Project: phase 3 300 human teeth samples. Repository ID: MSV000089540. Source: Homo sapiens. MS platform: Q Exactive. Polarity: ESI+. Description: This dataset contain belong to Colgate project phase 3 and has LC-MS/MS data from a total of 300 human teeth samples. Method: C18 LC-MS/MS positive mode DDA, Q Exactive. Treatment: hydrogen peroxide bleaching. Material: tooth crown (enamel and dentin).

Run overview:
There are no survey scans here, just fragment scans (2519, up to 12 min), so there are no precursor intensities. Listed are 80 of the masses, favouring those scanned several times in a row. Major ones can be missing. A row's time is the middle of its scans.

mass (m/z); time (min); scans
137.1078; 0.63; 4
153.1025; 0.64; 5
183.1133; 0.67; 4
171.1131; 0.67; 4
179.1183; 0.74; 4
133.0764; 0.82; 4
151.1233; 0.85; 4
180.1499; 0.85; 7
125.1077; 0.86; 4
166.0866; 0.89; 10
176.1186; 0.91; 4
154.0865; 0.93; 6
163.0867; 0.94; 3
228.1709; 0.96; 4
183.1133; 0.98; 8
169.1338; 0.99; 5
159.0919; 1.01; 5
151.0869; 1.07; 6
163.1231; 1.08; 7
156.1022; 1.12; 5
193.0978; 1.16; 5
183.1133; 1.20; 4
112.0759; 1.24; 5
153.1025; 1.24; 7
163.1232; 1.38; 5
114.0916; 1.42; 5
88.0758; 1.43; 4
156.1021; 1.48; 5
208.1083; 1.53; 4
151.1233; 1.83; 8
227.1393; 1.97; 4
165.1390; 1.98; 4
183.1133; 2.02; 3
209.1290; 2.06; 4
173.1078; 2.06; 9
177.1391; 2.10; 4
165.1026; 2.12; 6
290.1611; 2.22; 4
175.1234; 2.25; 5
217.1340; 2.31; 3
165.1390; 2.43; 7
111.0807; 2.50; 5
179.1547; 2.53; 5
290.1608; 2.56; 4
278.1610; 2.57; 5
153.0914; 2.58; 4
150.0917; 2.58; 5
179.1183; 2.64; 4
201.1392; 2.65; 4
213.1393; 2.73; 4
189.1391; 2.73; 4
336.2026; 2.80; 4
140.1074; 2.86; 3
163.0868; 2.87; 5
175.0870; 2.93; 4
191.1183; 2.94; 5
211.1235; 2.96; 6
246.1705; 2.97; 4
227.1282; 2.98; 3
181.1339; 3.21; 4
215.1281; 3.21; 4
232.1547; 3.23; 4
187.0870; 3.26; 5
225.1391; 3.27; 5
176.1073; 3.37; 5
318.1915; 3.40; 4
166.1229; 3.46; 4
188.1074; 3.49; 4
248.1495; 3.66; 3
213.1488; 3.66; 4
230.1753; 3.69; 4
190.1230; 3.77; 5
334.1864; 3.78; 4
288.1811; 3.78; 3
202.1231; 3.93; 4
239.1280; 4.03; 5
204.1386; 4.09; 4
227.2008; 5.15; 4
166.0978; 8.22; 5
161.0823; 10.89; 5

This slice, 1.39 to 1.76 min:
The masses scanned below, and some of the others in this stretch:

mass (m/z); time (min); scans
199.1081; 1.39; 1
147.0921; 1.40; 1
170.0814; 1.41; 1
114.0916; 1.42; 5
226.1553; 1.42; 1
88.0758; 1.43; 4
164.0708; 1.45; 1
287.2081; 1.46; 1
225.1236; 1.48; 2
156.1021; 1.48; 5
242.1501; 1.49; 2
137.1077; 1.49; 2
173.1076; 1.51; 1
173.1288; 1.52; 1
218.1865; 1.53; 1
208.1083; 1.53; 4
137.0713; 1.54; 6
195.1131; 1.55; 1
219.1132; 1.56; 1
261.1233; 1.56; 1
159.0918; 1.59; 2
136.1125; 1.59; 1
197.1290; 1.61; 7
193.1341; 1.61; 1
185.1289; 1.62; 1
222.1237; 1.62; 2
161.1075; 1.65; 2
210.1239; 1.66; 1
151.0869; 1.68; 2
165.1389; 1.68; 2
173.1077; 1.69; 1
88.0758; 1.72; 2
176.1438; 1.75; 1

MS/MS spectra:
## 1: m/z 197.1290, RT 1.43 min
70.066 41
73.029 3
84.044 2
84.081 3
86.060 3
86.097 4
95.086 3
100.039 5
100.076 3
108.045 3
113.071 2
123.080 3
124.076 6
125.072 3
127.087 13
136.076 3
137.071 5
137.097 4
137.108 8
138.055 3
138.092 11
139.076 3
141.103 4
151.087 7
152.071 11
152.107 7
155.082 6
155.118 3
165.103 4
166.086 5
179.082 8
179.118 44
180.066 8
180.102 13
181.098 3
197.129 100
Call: Ion formula C10H17N2O2+; adduct and structure open. Estimated probability 0.98.

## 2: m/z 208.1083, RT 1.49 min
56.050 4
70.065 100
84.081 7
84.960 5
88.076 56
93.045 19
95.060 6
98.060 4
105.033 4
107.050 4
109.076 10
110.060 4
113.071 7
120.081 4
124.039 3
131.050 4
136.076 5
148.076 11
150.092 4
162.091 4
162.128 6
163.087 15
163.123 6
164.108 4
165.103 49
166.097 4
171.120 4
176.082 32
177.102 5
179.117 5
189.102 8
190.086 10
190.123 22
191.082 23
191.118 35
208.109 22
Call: Tentative composition C10H14N3O2+. Estimated probability 0.88.

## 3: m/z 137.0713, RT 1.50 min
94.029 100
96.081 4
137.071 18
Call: Ion formula C7H9N2O+; adduct and structure open. Estimated probability 0.98.

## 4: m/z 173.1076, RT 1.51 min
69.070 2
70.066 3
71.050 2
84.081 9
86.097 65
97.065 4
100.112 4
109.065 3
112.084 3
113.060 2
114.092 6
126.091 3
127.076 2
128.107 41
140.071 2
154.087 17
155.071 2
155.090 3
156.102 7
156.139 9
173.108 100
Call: Tentative composition C11H13N2+.

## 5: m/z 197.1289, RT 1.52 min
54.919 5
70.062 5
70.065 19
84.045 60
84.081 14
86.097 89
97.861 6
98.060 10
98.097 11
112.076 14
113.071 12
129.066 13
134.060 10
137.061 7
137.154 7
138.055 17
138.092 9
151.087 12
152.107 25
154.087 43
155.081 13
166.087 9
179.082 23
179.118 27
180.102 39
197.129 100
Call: Ion formula C10H17N2O2+; adduct and structure open. Estimated probability 0.98.

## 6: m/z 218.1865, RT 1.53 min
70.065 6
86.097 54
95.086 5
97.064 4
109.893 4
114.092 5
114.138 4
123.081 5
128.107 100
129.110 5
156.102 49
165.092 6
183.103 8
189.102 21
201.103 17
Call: Tentative composition C10H24N3O2+. Estimated probability 0.71.

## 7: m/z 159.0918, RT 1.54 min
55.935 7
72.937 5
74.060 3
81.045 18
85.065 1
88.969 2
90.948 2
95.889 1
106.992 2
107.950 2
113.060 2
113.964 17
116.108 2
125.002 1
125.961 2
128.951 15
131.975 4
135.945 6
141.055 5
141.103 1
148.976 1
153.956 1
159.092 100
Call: Neutral losses: C6H6 to 81.045. Ion C10H11N2+, likely [M+H]+ of C10H10N2; structure open.

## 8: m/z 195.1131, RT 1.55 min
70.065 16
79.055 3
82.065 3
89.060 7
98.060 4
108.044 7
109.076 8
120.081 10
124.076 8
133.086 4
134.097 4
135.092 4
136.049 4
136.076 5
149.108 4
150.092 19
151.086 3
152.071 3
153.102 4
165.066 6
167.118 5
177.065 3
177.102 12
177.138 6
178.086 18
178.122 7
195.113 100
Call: Ion C10H15N2O2+, likely [M+H]+ of C10H14N2O2; structure open. Estimated probability 0.83.
Ranked candidates for C10H14N2O2 [M+H]+:
- O=C1C2CCCN2C(=O)C2CCCN12, p=0.42
- 1,7-diazacyclododeca-4,10-diene-2,8-dione, O=C1CC=CCNC(=O)CC=CCN1, p=0.09
- ON=C1CC=CCC(=NO)CC=CC1, p=0.04
- something else, p=0.45

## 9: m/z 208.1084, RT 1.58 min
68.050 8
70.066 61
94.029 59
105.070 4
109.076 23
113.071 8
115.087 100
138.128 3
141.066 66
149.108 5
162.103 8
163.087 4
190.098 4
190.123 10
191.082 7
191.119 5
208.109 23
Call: Ion C10H14N3O2+, likely [M+H]+ of C10H13N3O2; structure open. Estimated probability 0.89.
Ranked candidates for C10H13N3O2 [M+H]+:
- N-(2-oxopiperidin-3-yl)-1H-pyrrole-2-carboxamide, O=C(NC1CCCNC1=O)c1ccc[nH]1, p=0.35
- 1-(1H-pyrrole-2-carbonyl)pyrrolidine-2-carboxamide, NC(=O)C1CCCN1C(=O)c1ccc[nH]1, p=0.07
- something else, p=0.58

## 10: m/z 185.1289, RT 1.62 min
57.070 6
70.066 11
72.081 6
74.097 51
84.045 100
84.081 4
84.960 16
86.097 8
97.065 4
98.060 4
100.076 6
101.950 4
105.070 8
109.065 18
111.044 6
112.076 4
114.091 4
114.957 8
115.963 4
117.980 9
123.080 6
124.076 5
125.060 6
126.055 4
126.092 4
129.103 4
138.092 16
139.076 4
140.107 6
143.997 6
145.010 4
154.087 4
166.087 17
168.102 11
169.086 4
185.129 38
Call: Neutral losses: NH3 to 168.102. Ion C9H17N2O2+, likely [M+H]+ of C9H16N2O2; structure open. Estimated probability 0.86. Class: Carboxylic acids and derivatives.

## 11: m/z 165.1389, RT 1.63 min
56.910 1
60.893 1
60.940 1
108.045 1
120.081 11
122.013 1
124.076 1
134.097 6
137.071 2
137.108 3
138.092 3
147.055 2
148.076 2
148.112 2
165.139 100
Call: Ion formula C10H17N2+; adduct and structure open. Estimated probability 0.99.

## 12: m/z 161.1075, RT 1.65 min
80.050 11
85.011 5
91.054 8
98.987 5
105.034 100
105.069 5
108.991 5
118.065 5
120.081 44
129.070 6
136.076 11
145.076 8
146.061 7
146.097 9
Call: Tentative composition C10H13N2+. Much of the strong signal is not assigned to this ion.

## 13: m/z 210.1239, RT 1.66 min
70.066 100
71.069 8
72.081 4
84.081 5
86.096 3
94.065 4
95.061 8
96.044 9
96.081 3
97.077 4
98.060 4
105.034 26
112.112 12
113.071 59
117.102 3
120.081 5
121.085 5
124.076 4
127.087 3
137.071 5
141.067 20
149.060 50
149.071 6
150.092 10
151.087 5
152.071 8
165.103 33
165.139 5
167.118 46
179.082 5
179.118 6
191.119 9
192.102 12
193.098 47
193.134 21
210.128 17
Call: Ion formula C10H16N3O2+; adduct and structure open. Estimated probability 0.96.

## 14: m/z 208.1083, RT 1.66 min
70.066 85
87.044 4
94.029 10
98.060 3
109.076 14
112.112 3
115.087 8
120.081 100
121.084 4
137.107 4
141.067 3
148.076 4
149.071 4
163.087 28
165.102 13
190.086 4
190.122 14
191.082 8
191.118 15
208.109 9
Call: Ion C10H14N3O2+, likely [M+H]+ of C10H13N3O2; structure open. Estimated probability 0.85.

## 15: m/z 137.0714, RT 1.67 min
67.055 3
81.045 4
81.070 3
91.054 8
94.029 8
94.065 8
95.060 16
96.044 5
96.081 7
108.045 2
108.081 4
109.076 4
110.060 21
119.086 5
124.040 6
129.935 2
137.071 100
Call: Ion formula C7H9N2O+; adduct and structure open. Estimated probability 0.98.

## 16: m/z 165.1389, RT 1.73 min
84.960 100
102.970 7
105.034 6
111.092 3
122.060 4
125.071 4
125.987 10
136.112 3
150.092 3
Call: Ion formula C10H17N2+; adduct and structure open. This scan alone may not settle the call. Much of the strong signal is not assigned to this ion.

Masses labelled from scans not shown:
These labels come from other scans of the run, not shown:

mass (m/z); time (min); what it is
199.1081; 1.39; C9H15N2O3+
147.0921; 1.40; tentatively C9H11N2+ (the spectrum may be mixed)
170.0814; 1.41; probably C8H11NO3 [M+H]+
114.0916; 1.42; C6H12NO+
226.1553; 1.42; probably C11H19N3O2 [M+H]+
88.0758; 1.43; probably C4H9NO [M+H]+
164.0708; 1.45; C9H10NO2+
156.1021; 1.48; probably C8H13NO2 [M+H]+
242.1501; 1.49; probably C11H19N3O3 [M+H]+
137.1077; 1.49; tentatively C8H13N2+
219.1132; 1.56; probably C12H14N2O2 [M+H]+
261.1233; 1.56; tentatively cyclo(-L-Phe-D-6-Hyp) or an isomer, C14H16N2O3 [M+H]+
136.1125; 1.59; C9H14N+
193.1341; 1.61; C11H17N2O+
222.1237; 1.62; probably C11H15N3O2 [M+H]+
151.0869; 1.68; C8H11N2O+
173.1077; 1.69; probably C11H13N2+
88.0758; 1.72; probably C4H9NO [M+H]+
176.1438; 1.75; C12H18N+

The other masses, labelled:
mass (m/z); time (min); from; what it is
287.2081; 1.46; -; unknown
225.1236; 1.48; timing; probably [M+H-NH3]+ of the molecule that gives 242.1501 (C11H19N3O3)
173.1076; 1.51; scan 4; tentatively C11H13N2+
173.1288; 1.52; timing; probably [M+NH4]+ of the molecule that gives 156.1021 (C8H13NO2)
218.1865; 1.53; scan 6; tentatively C10H24N3O2+
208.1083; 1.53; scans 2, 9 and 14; probably C10H13N3O2 [M+H]+
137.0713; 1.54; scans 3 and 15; C7H9N2O+
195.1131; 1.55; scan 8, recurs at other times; probably C10H14N2O2 [M+H]+ (perhaps background, or a peak's tail)
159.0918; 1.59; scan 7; probably C10H10N2 [M+H]+
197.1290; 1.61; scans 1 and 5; C10H17N2O2+
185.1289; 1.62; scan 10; probably C9H16N2O2 [M+H]+
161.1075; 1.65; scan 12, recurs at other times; tentatively C10H13N2+ (the spectrum may be mixed) (perhaps background, or a peak's tail)
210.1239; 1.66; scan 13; C10H16N3O2+
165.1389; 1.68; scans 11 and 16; C10H17N2+

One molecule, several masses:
- At 1.48 min, 2 masses probably come from one molecule, C8H13NO2: 156.1021 [M+H]+ and 173.1288 [M+NH4]+.
- At 1.49 min, 2 masses probably come from one molecule, C11H19N3O3: 242.1501 [M+H]+ and 225.1236 [M+H-NH3]+.